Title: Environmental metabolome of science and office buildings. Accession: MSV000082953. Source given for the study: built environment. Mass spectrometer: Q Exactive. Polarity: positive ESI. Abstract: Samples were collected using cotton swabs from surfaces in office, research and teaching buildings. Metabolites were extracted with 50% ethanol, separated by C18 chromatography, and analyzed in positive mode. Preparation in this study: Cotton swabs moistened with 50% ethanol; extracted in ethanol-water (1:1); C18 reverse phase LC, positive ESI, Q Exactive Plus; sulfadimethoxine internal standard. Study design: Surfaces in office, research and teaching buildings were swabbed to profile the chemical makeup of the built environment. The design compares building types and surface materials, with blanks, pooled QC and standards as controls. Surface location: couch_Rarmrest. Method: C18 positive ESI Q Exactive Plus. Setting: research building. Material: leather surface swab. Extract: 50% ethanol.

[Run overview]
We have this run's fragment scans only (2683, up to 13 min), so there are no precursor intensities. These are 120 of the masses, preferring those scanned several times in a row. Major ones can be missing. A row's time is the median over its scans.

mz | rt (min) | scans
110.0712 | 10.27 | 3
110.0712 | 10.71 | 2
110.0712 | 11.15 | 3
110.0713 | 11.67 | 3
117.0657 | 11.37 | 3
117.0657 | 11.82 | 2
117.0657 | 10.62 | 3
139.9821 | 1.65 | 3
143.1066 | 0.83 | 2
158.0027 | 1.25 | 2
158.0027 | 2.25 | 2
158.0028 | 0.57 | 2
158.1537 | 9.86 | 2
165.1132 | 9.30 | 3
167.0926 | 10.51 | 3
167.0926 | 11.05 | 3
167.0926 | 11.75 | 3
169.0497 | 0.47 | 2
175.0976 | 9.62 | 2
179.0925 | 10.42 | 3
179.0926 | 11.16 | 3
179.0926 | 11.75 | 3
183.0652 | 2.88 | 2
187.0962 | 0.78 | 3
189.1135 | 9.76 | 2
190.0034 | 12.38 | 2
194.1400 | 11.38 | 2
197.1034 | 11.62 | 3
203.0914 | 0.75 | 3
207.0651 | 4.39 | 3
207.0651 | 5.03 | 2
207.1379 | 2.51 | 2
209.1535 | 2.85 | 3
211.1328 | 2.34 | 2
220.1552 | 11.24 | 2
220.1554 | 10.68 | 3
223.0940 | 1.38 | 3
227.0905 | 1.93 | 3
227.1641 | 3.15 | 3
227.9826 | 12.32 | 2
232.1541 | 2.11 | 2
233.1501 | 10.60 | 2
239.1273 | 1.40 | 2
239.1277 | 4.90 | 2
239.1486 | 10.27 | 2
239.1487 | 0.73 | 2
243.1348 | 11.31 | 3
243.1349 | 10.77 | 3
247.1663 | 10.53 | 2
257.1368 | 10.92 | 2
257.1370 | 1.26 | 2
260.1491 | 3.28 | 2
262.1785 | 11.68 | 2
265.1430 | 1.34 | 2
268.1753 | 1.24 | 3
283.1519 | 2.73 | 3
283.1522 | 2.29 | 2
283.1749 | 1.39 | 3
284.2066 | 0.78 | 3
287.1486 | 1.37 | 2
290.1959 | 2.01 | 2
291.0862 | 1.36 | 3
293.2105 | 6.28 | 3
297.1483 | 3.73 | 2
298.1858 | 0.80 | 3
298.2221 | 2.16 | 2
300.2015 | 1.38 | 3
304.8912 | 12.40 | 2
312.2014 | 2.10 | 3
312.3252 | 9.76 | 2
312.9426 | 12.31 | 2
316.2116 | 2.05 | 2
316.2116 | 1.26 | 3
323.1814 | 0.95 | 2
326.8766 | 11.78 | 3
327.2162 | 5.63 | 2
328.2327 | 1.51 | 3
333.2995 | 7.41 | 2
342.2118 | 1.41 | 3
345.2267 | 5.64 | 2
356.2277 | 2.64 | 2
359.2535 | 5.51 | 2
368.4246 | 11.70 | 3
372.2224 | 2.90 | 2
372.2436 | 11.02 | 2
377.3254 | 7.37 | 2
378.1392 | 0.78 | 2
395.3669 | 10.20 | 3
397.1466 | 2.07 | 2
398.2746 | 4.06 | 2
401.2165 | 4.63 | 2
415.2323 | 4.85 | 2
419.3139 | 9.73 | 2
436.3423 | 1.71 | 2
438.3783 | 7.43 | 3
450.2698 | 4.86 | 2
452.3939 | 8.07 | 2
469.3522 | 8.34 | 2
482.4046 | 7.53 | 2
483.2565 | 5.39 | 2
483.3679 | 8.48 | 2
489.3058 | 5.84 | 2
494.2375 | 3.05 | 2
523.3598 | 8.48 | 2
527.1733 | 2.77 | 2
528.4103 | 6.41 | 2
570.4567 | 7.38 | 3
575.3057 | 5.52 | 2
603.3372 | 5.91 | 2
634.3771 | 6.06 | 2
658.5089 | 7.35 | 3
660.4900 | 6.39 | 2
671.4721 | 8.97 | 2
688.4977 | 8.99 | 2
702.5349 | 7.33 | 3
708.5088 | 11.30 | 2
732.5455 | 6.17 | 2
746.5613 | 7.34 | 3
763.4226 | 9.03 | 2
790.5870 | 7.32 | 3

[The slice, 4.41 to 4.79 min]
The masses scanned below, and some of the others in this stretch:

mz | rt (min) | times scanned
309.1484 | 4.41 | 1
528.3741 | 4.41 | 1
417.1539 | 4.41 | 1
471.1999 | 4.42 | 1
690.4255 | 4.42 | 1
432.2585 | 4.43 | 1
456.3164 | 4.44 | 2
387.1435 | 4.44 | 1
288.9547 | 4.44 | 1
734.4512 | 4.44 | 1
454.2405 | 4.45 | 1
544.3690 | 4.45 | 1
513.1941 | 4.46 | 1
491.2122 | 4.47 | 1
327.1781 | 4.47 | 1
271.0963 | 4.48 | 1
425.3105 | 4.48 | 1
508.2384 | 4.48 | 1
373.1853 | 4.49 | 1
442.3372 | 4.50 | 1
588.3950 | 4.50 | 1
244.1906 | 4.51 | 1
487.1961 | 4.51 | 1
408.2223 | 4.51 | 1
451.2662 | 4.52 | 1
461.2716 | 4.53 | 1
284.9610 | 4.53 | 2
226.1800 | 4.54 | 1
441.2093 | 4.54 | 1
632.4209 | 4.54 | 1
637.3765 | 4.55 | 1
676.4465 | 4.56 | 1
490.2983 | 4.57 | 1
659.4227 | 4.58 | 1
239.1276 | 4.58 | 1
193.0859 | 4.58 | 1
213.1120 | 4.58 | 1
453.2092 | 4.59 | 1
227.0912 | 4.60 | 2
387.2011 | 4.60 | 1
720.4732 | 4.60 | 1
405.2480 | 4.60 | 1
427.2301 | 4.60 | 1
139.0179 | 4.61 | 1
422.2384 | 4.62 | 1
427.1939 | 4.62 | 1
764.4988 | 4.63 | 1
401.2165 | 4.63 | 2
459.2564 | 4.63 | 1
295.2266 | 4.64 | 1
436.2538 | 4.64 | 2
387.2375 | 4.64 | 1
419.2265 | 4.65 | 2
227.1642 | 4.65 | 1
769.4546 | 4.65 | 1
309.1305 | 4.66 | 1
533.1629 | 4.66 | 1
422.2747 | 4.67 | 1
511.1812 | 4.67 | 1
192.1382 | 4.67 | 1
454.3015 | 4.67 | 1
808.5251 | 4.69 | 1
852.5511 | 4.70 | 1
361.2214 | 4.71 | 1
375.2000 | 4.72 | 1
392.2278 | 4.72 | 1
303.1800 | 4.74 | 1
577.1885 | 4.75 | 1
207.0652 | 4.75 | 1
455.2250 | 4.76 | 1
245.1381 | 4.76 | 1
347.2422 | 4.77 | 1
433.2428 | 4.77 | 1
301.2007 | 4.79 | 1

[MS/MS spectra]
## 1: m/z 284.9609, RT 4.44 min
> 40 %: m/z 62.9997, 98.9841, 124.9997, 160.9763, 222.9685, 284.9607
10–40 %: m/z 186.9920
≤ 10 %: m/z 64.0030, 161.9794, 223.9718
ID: C6H12Cl3O4P, seen as [M+H]+. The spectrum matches Tris(2-chloroethyl) phosphate, O=P(OCCCl)(OCCCl)OCCCl (MSI level 2).

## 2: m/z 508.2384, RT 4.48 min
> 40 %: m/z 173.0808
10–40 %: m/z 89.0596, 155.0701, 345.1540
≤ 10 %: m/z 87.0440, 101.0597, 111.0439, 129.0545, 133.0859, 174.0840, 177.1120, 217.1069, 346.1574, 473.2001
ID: Likely formula C22H34O12 ([M+NH4]+, ion C22H38NO12+).
Ranked candidates for C22H34O12 [M+NH4]+: O=C(O)CCCCC(=O)OCCOC(=O)CCCCC(=O)OCCOC(=O)CCCCC(=O)O (in silico) (0.19); bis[2-[2-(4-oxobutanoyloxy)ethoxy]ethyl] hexanedioate, O=CCCC(=O)OCCOCCOC(=O)CCCCC(=O)OCCOCCOC(=O)CCC=O (0.03); something else (0.78)
Peak assignments: m/z 473.2001 C22H33O11+; m/z 345.1540 C16H25O8+; m/z 217.1069 C10H17O5+; m/z 173.0808 C8H13O4+; m/z 155.0701 C8H11O3+; m/z 133.0859 C6H13O3+; m/z 111.0439 C6H7O2+; m/z 89.0596 C4H9O2+

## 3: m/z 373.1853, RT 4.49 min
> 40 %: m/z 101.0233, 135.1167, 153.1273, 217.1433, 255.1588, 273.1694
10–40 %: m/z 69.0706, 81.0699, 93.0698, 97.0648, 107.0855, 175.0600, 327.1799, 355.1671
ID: Ion formula C18H29O8+; adduct and structure open.
Peak assignments: m/z 327.1799 C17H27O6+; m/z 273.1694 C14H25O5+; m/z 255.1588 C14H23O4+; m/z 217.1433 C11H21O4+; m/z 175.0600 C7H11O5+; m/z 153.1273 C10H17O+; m/z 135.1167 C10H15+; m/z 107.0855 C8H11+; m/z 101.0233 C4H5O3+; m/z 97.0648 C6H9O+; m/z 93.0698 C7H9+; m/z 81.0699 C6H9+; m/z 69.0706 C5H9+

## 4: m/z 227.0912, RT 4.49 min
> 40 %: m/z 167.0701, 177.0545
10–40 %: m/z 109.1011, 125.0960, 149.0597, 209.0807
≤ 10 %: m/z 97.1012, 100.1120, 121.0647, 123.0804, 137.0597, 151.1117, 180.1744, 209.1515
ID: Likely formula C11H14O5 ([M+H]+, ion C11H15O5+).
Peak assignments: m/z 209.0807 C11H13O4+; m/z 177.0545 C10H9O3+; m/z 167.0701 C9H11O3+; m/z 149.0597 C9H9O2+; m/z 137.0597 C8H9O2+; m/z 125.0960 C8H13O+; m/z 123.0804 C8H11O+; m/z 121.0647 C8H9O+; m/z 109.1011 C8H13+; m/z 97.1012 C7H13+

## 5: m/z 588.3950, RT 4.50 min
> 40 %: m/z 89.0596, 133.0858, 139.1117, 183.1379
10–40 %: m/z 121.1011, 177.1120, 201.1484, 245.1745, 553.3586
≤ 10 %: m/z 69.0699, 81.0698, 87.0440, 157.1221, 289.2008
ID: Likely formula C27H54O12 ([M+NH4]+, ion C27H58NO12+).
Peak assignments: m/z 553.3586 C27H53O11+; m/z 289.2008 C15H29O5+; m/z 245.1745 C13H25O4+; m/z 201.1484 C11H21O3+; m/z 183.1379 C11H19O2+; m/z 177.1120 C8H17O4+; m/z 157.1221 C9H17O2+; m/z 139.1117 C9H15O+; m/z 133.0858 C6H13O3+; m/z 121.1011 C9H13+; m/z 89.0596 C4H9O2+; m/z 87.0440 C4H7O2+; m/z 81.0698 C6H9+; m/z 69.0699 C5H9+

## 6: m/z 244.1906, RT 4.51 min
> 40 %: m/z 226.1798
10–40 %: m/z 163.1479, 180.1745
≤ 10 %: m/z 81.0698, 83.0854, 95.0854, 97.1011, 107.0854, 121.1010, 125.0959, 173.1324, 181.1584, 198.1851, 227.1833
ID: Likely formula C13H25NO3 ([M+H]+, ion C13H26NO3+). Class: Fatty Acyls.
Ranked candidates for C13H25NO3 [M+H]+: 13-amino-13-oxotridecanoic acid, NC(=O)CCCCCCCCCCCC(=O)O (in silico) (0.21); something else (0.79)
Peak assignments: m/z 226.1798 C13H24NO2+; m/z 198.1851 C12H24NO+; m/z 181.1584 C12H21O+; m/z 180.1745 C12H22N+; m/z 163.1479 C12H19+; m/z 125.0959 C8H13O+; m/z 121.1010 C9H13+; m/z 107.0854 C8H11+; m/z 97.1011 C7H13+; m/z 95.0854 C7H11+; m/z 83.0854 C6H11+; m/z 81.0698 C6H9+

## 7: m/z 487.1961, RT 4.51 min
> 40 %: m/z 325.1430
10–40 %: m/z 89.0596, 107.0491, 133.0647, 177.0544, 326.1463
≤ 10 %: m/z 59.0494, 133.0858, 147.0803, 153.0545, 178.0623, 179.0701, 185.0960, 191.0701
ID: The ion is best explained as C26H31O9+.
Peak assignments: m/z 325.1430 C20H21O4+; m/z 191.0701 C11H11O3+; m/z 185.0960 C13H13O+; m/z 179.0701 C10H11O3+; m/z 177.0544 C10H9O3+; m/z 153.0545 C8H9O3+; m/z 147.0803 C10H11O+; m/z 133.0858 C6H13O3+; m/z 133.0647 C9H9O+; m/z 107.0491 C7H7O+; m/z 89.0596 C4H9O2+; m/z 59.0494 C3H7O+

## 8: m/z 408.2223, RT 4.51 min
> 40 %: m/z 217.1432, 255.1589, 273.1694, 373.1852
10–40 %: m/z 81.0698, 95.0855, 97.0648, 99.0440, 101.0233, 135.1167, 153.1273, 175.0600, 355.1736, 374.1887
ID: Tentative composition C18H34NO9+.
Peak assignments: m/z 373.1852 C18H29O8+; m/z 355.1736 C18H27O7+; m/z 273.1694 C14H25O5+; m/z 255.1589 C14H23O4+; m/z 217.1432 C11H21O4+; m/z 175.0600 C7H11O5+; m/z 153.1273 C10H17O+; m/z 135.1167 C10H15+; m/z 101.0233 C4H5O3+; m/z 99.0440 C5H7O2+; m/z 97.0648 C6H9O+; m/z 95.0855 C7H11+; m/z 81.0698 C6H9+

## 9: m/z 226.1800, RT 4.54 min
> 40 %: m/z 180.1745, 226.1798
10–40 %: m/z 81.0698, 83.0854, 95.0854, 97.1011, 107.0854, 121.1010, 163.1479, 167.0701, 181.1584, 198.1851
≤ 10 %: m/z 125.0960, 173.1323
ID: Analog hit: FA 13:1;O2 | [M+H-H2O]+ | delta -0.9840 | +HN -O. Ion formula C13H24NO2+. The link is tentative.
Peak assignments: m/z 226.1798 C13H24NO2+ precursor; m/z 181.1584 C12H21O+; m/z 180.1745 C12H22N+; m/z 163.1479 C12H19+; m/z 125.0960 C8H13O+; m/z 121.1010 C9H13+; m/z 107.0854 C8H11+; m/z 97.1011 C7H13+; m/z 95.0854 C7H11+; m/z 83.0854 C6H11+; m/z 81.0698 C6H9+

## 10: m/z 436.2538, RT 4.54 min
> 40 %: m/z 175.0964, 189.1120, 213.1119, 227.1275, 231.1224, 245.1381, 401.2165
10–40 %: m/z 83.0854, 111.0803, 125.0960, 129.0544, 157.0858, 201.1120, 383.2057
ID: Tentative composition C20H38NO9+.
Peak assignments: m/z 401.2165 C20H33O8+; m/z 383.2057 C20H31O7+; m/z 245.1381 C12H21O5+; m/z 231.1224 C11H19O5+; m/z 227.1275 C12H19O4+; m/z 213.1119 C11H17O4+; m/z 201.1120 C10H17O4+; m/z 189.1120 C9H17O4+; m/z 175.0964 C8H15O4+; m/z 157.0858 C8H13O3+; m/z 129.0544 C6H9O3+; m/z 125.0960 C8H13O+; m/z 111.0803 C7H11O+; m/z 83.0854 C6H11+

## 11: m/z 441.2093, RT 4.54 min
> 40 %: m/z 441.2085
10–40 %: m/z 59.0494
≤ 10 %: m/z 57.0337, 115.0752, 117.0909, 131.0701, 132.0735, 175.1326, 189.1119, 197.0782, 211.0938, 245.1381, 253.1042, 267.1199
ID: Likely formula C20H34O9 ([M+Na]+, ion C20H34NaO9+).
Peak assignments: m/z 441.2085 C20H34NaO9+ precursor; m/z 267.1199 C12H20NaO5+; m/z 253.1042 C11H18NaO5+; m/z 245.1381 C12H21O5+; m/z 211.0938 C9H16NaO4+; m/z 197.0782 C8H14NaO4+; m/z 189.1119 C9H17O4+; m/z 175.1326 C9H19O3+; m/z 131.0701 C6H11O3+; m/z 117.0909 C6H13O2+; m/z 115.0752 C6H11O2+; m/z 59.0494 C3H7O+; m/z 57.0337 C3H5O+

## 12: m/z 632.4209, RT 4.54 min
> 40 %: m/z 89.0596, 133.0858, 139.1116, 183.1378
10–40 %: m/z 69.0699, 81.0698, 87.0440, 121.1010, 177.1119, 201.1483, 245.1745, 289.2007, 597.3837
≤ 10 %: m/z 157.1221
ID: Likely formula C29H58O13 ([M+NH4]+, ion C29H62NO13+).
Peak assignments: m/z 597.3837 C29H57O12+; m/z 289.2007 C15H29O5+; m/z 245.1745 C13H25O4+; m/z 201.1483 C11H21O3+; m/z 183.1378 C11H19O2+; m/z 177.1119 C8H17O4+; m/z 157.1221 C9H17O2+; m/z 139.1116 C9H15O+; m/z 133.0858 C6H13O3+; m/z 121.1010 C9H13+; m/z 89.0596 C4H9O2+; m/z 87.0440 C4H7O2+; m/z 81.0698 C6H9+; m/z 69.0699 C5H9+

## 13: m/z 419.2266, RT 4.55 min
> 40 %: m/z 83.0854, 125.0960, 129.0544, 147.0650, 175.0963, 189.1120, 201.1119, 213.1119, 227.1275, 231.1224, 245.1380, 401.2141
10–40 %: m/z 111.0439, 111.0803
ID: Probably not a sample metabolite as such: magnesium adduct ion, MgC17H36N4O4Cl+.

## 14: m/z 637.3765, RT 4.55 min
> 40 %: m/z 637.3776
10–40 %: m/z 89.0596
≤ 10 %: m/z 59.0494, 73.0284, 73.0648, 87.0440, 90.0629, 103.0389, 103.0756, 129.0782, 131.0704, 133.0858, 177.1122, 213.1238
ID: Elutes with scan 12, and the two masses fit one molecule, C29H58O13, as [M+NH4]+ there and [M+Na]+ here. The ion is then C29H58NaO13+.
Peak assignments: m/z 637.3776 C29H58NaO13+ precursor; m/z 177.1122 C8H17O4+; m/z 133.0858 C6H13O3+; m/z 131.0704 C6H11O3+; m/z 103.0756 C5H11O2+; m/z 103.0389 C4H7O3+; m/z 89.0596 C4H9O2+; m/z 87.0440 C4H7O2+; m/z 73.0648 C4H9O+; m/z 73.0284 C3H5O2+; m/z 59.0494 C3H7O+

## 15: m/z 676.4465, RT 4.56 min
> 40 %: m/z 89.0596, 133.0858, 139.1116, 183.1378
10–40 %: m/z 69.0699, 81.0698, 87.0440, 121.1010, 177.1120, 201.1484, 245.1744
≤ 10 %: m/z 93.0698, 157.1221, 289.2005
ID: Likely formula C31H62O14 ([M+NH4]+, ion C31H66NO14+).
Peak assignments: m/z 289.2005 C15H29O5+; m/z 245.1744 C13H25O4+; m/z 201.1484 C11H21O3+; m/z 183.1378 C11H19O2+; m/z 177.1120 C8H17O4+; m/z 157.1221 C9H17O2+; m/z 139.1116 C9H15O+; m/z 133.0858 C6H13O3+; m/z 121.1010 C9H13+; m/z 93.0698 C7H9+; m/z 89.0596 C4H9O2+; m/z 87.0440 C4H7O2+; m/z 81.0698 C6H9+; m/z 69.0699 C5H9+

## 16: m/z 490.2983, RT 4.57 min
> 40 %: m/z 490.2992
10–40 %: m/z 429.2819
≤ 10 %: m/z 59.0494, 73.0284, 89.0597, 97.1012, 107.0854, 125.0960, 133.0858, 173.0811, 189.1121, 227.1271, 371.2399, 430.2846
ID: By mass alone: 133.0858 C6H13O3+, 125.0960 C8H13O+, 107.0854 C8H11+, 97.1012 C7H13+, 89.0597 C4H9O2+, 73.0284 C3H5O2+, 59.0494 C3H7O+.

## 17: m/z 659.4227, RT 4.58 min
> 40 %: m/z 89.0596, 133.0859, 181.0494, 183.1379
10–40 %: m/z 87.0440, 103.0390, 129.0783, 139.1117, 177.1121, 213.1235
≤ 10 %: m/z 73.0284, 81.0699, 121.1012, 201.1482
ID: Tentative composition C31H63O14+.
Peak assignments: m/z 201.1482 C11H21O3+; m/z 183.1379 C11H19O2+; m/z 181.0494 C9H9O4+; m/z 177.1121 C8H17O4+; m/z 139.1117 C9H15O+; m/z 133.0859 C6H13O3+; m/z 121.1012 C9H13+; m/z 103.0390 C4H7O3+; m/z 89.0596 C4H9O2+; m/z 87.0440 C4H7O2+; m/z 81.0699 C6H9+; m/z 73.0284 C3H5O2+

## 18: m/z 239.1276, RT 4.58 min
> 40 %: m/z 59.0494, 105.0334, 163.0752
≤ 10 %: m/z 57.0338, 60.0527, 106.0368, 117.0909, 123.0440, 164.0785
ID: Likely formula C13H18O4 ([M+H]+, ion C13H19O4+).
Ranked candidates for C13H18O4 [M+H]+: 2-[2-(2-methoxyethoxy)ethoxy]-1-phenylethanone, COCCOCCOCC(=O)c1ccccc1 (0.14); 1-(2-hydroxypropoxy)propan-2-yl benzoate, CC(O)COCC(C)OC(=O)c1ccccc1 (0.09); something else (0.77)
Peak assignments: m/z 163.0752 C10H11O2+; m/z 117.0909 C6H13O2+; m/z 105.0334 C7H5O+; m/z 59.0494 C3H7O+; m/z 57.0338 C3H5O+

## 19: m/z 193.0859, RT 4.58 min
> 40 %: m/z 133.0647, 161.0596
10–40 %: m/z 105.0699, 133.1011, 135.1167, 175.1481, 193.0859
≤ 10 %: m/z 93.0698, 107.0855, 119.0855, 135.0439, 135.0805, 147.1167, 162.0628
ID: Ion formula C11H13O3+; adduct and structure open.
Peak assignments: m/z 193.0859 C11H13O3+ precursor; m/z 161.0596 C10H9O2+; m/z 135.0805 C9H11O+; m/z 135.0439 C8H7O2+; m/z 133.0647 C9H9O+; m/z 119.0855 C9H11+; m/z 107.0855 C8H11+; m/z 105.0699 C8H9+; m/z 93.0698 C7H9+

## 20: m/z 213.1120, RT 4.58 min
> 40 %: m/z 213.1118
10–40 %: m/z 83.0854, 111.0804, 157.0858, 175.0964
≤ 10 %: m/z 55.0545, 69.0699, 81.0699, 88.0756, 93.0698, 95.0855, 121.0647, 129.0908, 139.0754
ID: Ion formula C11H17O4+; adduct and structure open.
Peak assignments: m/z 213.1118 C11H17O4+ precursor; m/z 175.0964 C8H15O4+; m/z 157.0858 C8H13O3+; m/z 139.0754 C8H11O2+; m/z 129.0908 C7H13O2+; m/z 121.0647 C8H9O+; m/z 111.0804 C7H11O+; m/z 95.0855 C7H11+; m/z 93.0698 C7H9+; m/z 83.0854 C6H11+; m/z 81.0699 C6H9+; m/z 69.0699 C5H9+; m/z 55.0545 C4H7+

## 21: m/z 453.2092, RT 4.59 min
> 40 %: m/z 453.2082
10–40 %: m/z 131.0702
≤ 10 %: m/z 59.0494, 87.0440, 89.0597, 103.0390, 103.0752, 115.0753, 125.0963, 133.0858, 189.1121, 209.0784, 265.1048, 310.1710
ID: Likely formula C21H34O9 ([M+Na]+, ion C21H34NaO9+).
Peak assignments: m/z 453.2082 C21H34NaO9+ precursor; m/z 265.1048 C12H18NaO5+; m/z 209.0784 C9H14NaO4+; m/z 189.1121 C9H17O4+; m/z 133.0858 C6H13O3+; m/z 131.0702 C6H11O3+; m/z 125.0963 C8H13O+; m/z 115.0753 C6H11O2+; m/z 103.0752 C5H11O2+; m/z 103.0390 C4H7O3+; m/z 89.0597 C4H9O2+; m/z 87.0440 C4H7O2+; m/z 59.0494 C3H7O+

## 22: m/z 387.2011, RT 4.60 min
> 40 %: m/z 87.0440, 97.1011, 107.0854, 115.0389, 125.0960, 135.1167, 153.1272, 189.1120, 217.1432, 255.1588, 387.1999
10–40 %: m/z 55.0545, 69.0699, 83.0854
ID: Ion formula C19H31O8+; adduct and structure open.
Peak assignments: m/z 387.1999 C19H31O8+ precursor; m/z 255.1588 C14H23O4+; m/z 217.1432 C11H21O4+; m/z 189.1120 C9H17O4+; m/z 153.1272 C10H17O+; m/z 135.1167 C10H15+; m/z 125.0960 C8H13O+; m/z 115.0389 C5H7O3+; m/z 107.0854 C8H11+; m/z 97.1011 C7H13+; m/z 87.0440 C4H7O2+; m/z 83.0854 C6H11+; m/z 69.0699 C5H9+; m/z 55.0545 C4H7+

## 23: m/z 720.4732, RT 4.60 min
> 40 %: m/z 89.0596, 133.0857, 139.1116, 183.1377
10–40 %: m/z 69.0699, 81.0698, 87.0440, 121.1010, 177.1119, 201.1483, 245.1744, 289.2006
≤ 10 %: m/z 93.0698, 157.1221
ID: Likely formula C33H66O15 ([M+NH4]+, ion C33H70NO15+).
Peak assignments: m/z 289.2006 C15H29O5+; m/z 245.1744 C13H25O4+; m/z 201.1483 C11H21O3+; m/z 183.1377 C11H19O2+; m/z 177.1119 C8H17O4+; m/z 157.1221 C9H17O2+; m/z 139.1116 C9H15O+; m/z 133.0857 C6H13O3+; m/z 121.1010 C9H13+; m/z 93.0698 C7H9+; m/z 89.0596 C4H9O2+; m/z 87.0440 C4H7O2+; m/z 81.0698 C6H9+; m/z 69.0699 C5H9+

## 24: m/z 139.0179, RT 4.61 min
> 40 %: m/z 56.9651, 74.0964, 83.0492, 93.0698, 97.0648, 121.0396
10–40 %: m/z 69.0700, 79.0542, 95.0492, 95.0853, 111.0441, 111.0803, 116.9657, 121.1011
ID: Unknown.

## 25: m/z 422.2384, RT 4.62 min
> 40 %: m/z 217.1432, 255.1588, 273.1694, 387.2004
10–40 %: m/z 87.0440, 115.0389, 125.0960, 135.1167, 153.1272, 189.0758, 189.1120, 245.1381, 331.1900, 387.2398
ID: Tentative composition C19H36NO9+. Another ion of the same compound would help confirm this.
Peak assignments: m/z 387.2004 C19H31O8+; m/z 273.1694 C14H25O5+; m/z 255.1588 C14H23O4+; m/z 245.1381 C12H21O5+; m/z 217.1432 C11H21O4+; m/z 189.1120 C9H17O4+; m/z 189.0758 C8H13O5+; m/z 153.1272 C10H17O+; m/z 135.1167 C10H15+; m/z 125.0960 C8H13O+; m/z 115.0389 C5H7O3+; m/z 87.0440 C4H7O2+

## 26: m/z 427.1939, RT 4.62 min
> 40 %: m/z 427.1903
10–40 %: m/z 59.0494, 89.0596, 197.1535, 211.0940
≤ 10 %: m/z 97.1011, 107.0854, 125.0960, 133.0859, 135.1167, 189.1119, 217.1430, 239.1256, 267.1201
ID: Formula candidates: C19H32NaO9+, score 0.30. By mass alone: 135.1167 C10H15+, 133.0859 C6H13O3+, 125.0960 C8H13O+, 107.0854 C8H11+, 97.1011 C7H13+, 89.0596 C4H9O2+, 59.0494 C3H7O+.

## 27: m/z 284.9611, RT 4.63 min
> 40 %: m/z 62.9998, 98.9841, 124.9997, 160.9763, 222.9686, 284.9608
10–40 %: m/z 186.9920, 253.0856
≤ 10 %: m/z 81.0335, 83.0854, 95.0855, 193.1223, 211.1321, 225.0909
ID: [M+H]+ of Tris(2-chloroethyl) phosphate (C6H12Cl3O4P); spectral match. O=P(OCCCl)(OCCCl)OCCCl. Compound class: Organic acids and derivatives / Organic phosphoric acids and derivatives.

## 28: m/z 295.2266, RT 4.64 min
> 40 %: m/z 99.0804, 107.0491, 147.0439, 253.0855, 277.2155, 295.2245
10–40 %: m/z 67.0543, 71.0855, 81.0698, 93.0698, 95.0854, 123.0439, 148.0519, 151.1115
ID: Ion formula C18H31O3+; adduct and structure open.
Peak assignments: m/z 295.2245 C18H31O3+ precursor; m/z 277.2155 C18H29O2+; m/z 151.1115 C10H15O+; m/z 123.0439 C7H7O2+; m/z 107.0491 C7H7O+; m/z 99.0804 C6H11O+; m/z 95.0854 C7H11+; m/z 93.0698 C7H9+; m/z 81.0698 C6H9+; m/z 71.0855 C5H11+; m/z 67.0543 C5H7+

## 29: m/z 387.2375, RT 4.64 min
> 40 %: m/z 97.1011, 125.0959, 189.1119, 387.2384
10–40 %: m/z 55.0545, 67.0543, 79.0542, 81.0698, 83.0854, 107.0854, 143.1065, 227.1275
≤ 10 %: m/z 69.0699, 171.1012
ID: Ion formula C20H35O7+; adduct and structure open.
Peak assignments: m/z 387.2384 C20H35O7+ precursor; m/z 227.1275 C12H19O4+; m/z 189.1119 C9H17O4+; m/z 171.1012 C9H15O3+; m/z 143.1065 C8H15O2+; m/z 125.0959 C8H13O+; m/z 107.0854 C8H11+; m/z 97.1011 C7H13+; m/z 83.0854 C6H11+; m/z 81.0698 C6H9+; m/z 79.0542 C6H7+; m/z 69.0699 C5H9+; m/z 67.0543 C5H7+; m/z 55.0545 C4H7+

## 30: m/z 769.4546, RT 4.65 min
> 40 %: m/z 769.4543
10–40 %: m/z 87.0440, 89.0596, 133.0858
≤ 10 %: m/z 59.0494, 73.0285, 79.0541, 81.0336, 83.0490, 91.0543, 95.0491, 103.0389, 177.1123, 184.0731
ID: Likely formula C35H70O16 ([M+Na]+, ion C35H70NaO16+). Another ion of the same compound would help confirm this.
Peak assignments: m/z 769.4543 C35H70NaO16+ precursor; m/z 177.1123 C8H17O4+; m/z 133.0858 C6H13O3+; m/z 103.0389 C4H7O3+; m/z 95.0491 C6H7O+; m/z 91.0543 C7H7+; m/z 89.0596 C4H9O2+; m/z 87.0440 C4H7O2+; m/z 83.0490 C5H7O+; m/z 81.0336 C5H5O+; m/z 79.0541 C6H7+; m/z 73.0285 C3H5O2+; m/z 59.0494 C3H7O+

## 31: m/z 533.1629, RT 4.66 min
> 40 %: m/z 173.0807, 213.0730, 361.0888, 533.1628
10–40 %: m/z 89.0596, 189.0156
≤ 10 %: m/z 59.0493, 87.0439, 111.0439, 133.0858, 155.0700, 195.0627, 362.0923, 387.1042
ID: Tentative composition C24H30NaO12+.
Peak assignments: m/z 533.1628 C24H30NaO12+ precursor; m/z 387.1042 C18H20NaO8+; m/z 361.0888 C16H18NaO8+; m/z 213.0730 C8H14NaO5+; m/z 195.0627 C8H12NaO4+; m/z 189.0156 C8H6NaO4+; m/z 173.0807 C8H13O4+; m/z 155.0700 C8H11O3+; m/z 133.0858 C6H13O3+; m/z 111.0439 C6H7O2+; m/z 89.0596 C4H9O2+; m/z 87.0439 C4H7O2+

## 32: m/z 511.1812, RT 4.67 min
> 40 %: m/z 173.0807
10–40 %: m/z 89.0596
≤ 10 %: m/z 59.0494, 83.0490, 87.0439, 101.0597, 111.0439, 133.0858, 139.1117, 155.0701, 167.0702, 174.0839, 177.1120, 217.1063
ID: Tentative composition C24H31O12+.
Ranked candidates for C24H30O12 [M+H]+: O=C(O)CCCCC(=O)OCCOC(=O)c1ccc(C(=O)OCCOC(=O)CCCCC(=O)O)cc1 (0.07); CC(=O)OCCOC(=O)CCCCC(=O)OCCOC(=O)c1ccc(C(=O)OCCOC(C)=O)cc1 (0.03); something else (0.90)
Peak assignments: m/z 173.0807 C8H13O4+; m/z 155.0701 C8H11O3+; m/z 133.0858 C6H13O3+; m/z 111.0439 C6H7O2+; m/z 89.0596 C4H9O2+; m/z 87.0439 C4H7O2+; m/z 59.0494 C3H7O+

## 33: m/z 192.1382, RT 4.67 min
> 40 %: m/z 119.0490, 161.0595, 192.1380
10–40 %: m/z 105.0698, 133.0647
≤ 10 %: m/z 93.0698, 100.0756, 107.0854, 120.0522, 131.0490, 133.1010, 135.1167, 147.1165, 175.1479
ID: Ion formula C12H18NO+; adduct and structure open.
Peak assignments: m/z 192.1380 C12H18NO+ precursor; m/z 135.1167 C10H15+; m/z 133.1010 C10H13+; m/z 133.0647 C9H9O+; m/z 119.0490 C8H7O+; m/z 107.0854 C8H11+; m/z 105.0698 C8H9+; m/z 100.0756 C5H10NO+; m/z 93.0698 C7H9+

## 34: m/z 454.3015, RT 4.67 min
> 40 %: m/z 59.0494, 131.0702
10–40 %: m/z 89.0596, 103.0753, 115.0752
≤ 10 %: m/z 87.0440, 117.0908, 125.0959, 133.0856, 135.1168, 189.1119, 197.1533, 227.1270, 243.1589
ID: Tentative composition C21H44NO9+.
Peak assignments: m/z 243.1589 C13H23O4+; m/z 227.1270 C12H19O4+; m/z 197.1533 C12H21O2+; m/z 189.1119 C9H17O4+; m/z 133.0856 C6H13O3+; m/z 131.0702 C6H11O3+; m/z 115.0752 C6H11O2+; m/z 103.0753 C5H11O2+; m/z 89.0596 C4H9O2+; m/z 59.0494 C3H7O+

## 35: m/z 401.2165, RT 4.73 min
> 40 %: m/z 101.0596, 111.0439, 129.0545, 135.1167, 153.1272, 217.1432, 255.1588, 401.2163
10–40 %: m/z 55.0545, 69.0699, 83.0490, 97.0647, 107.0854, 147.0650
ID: Tentative composition C20H33O8+. Another ion of the same compound would help confirm this.
Peak assignments: m/z 401.2163 C20H33O8+ precursor; m/z 255.1588 C14H23O4+; m/z 217.1432 C11H21O4+; m/z 153.1272 C10H17O+; m/z 147.0650 C6H11O4+; m/z 135.1167 C10H15+; m/z 129.0545 C6H9O3+; m/z 111.0439 C6H7O2+; m/z 107.0854 C8H11+; m/z 101.0596 C5H9O2+; m/z 97.0647 C6H9O+; m/z 83.0490 C5H7O+; m/z 69.0699 C5H9+; m/z 55.0545 C4H7+

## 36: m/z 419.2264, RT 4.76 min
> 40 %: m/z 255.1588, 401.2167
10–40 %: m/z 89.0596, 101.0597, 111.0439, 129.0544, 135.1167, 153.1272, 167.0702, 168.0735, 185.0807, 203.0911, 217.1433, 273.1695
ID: Tentative composition C20H35O9+.
Peak assignments: m/z 401.2167 C20H33O8+; m/z 273.1695 C14H25O5+; m/z 255.1588 C14H23O4+; m/z 217.1433 C11H21O4+; m/z 203.0911 C9H15O5+; m/z 185.0807 C9H13O4+; m/z 167.0702 C9H11O3+; m/z 153.1272 C10H17O+; m/z 135.1167 C10H15+; m/z 129.0544 C6H9O3+; m/z 111.0439 C6H7O2+; m/z 101.0597 C5H9O2+; m/z 89.0596 C4H9O2+

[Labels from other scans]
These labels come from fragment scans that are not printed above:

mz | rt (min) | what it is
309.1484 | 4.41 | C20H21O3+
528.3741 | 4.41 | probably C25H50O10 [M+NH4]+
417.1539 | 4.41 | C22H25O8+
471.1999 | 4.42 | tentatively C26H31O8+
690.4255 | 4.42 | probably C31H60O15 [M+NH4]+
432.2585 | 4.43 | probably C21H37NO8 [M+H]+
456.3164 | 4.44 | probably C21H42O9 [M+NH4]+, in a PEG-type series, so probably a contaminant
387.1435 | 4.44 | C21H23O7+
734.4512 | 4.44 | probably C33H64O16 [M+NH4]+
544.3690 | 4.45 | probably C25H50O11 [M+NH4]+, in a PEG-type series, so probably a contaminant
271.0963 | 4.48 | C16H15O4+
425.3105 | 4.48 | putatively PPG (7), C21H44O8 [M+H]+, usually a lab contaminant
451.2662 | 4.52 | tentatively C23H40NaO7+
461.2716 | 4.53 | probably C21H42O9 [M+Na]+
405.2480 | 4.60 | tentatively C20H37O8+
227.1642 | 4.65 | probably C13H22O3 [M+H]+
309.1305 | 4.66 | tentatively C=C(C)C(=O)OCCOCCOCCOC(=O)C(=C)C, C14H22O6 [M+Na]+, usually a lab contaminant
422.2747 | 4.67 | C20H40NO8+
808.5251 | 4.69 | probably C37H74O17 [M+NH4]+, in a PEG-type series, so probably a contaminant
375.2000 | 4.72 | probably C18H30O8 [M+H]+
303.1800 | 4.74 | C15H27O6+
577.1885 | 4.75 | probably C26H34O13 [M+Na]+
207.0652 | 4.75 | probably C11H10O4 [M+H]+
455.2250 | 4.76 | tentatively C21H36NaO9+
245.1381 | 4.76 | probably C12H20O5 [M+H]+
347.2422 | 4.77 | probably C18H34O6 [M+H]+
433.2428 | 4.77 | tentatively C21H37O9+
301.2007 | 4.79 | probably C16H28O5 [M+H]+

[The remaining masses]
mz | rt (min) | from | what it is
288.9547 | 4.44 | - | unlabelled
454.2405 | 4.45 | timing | probably [M+Na]+ of the molecule that gives 432.2585 (C21H37NO8)
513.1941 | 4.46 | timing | probably [M+Na]+ of the molecule that gives 508.2384 (C22H34O12)
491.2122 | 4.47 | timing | probably [M+H]+ of the molecule that gives 508.2384 (C22H34O12)
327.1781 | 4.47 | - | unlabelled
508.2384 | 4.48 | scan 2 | probably C22H34O12 [M+NH4]+
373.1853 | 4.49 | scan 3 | C18H29O8+
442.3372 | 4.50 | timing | probably [M+NH4]+ of the molecule that gives 425.3105 (putatively PPG (7)), usually a lab contaminant
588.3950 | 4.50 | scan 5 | probably C27H54O12 [M+NH4]+, in a PEG-type series, so probably a contaminant
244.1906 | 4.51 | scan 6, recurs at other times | probably C13H25NO3 [M+H]+ (perhaps background, or a peak's tail)
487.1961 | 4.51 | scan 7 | C26H31O9+
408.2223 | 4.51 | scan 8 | tentatively C18H34NO9+
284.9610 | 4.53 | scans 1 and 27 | putatively Tris(2-chloroethyl) phosphate, C6H12Cl3O4P [M+H]+, usually a lab contaminant
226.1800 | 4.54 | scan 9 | C13H24NO2+
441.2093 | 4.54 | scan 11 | probably C20H34O9 [M+Na]+
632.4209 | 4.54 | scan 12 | probably C29H58O13 [M+NH4]+, in a PEG-type series, so probably a contaminant
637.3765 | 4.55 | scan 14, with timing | probably [M+Na]+ of the molecule that gives 632.4209 (C29H58O13), in a PEG-type series, so probably a contaminant
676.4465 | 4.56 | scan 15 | probably C31H62O14 [M+NH4]+, in a PEG-type series, so probably a contaminant
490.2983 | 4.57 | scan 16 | unlabelled
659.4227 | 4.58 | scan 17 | tentatively C31H63O14+
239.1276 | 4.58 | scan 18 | probably C13H18O4 [M+H]+
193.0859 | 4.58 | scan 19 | C11H13O3+
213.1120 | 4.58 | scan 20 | C11H17O4+
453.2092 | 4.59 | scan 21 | probably C21H34O9 [M+Na]+
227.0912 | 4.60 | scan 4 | probably C11H14O5 [M+H]+
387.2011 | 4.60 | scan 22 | C19H31O8+
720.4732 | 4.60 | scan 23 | probably C33H66O15 [M+NH4]+, in a PEG-type series, so probably a contaminant
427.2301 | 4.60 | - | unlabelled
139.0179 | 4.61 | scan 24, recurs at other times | unlabelled (perhaps background, or a peak's tail)
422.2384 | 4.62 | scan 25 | tentatively C19H36NO9+
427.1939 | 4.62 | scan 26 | unlabelled
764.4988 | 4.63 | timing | probably [M+NH4]+ of the molecule that gives 769.4546 (C35H70O16)
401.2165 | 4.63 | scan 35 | tentatively C20H33O8+
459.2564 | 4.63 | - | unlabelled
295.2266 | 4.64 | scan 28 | C18H31O3+
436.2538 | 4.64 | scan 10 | tentatively C20H38NO9+
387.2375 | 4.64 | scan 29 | C20H35O7+
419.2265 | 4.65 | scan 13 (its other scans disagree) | probably a magnesium adduct ion
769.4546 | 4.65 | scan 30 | probably C35H70O16 [M+Na]+
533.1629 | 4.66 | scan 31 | tentatively C24H30NaO12+
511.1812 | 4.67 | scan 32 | tentatively C24H31O12+
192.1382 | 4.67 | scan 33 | C12H18NO+
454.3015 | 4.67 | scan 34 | tentatively C21H44NO9+
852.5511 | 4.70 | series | likely a PEG-type polymer or detergent, one of a series 44.026 Da apart in neutral mass
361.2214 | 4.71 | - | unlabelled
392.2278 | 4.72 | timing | probably [M+NH4]+ of the molecule that gives 375.2000 (C18H30O8)

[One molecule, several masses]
- At 4.43 min, 2 masses probably come from one molecule, C21H37NO8: 432.2585 [M+H]+ and 454.2405 [M+Na]+.
- At 4.48 min, 2 masses probably come from one molecule, putatively PPG (7) (C21H44O8), usually a lab contaminant: 425.3105 [M+H]+ and 442.3372 [M+NH4]+.
- At 4.48 min, 3 masses probably come from one molecule, C22H34O12: 508.2384 [M+NH4]+, 491.2122 [M+H]+ and 513.1941 [M+Na]+.
- At 4.54 min, 2 masses probably come from one molecule, C29H58O13, in a PEG-type series, so probably a contaminant: 632.4209 [M+NH4]+ and 637.3765 [M+Na]+.
- At 4.65 min, 2 masses probably come from one molecule, C35H70O16: 769.4546 [M+Na]+ and 764.4988 [M+NH4]+.
- At 4.72 min, 2 masses probably come from one molecule, C18H30O8: 375.2000 [M+H]+ and 392.2278 [M+NH4]+.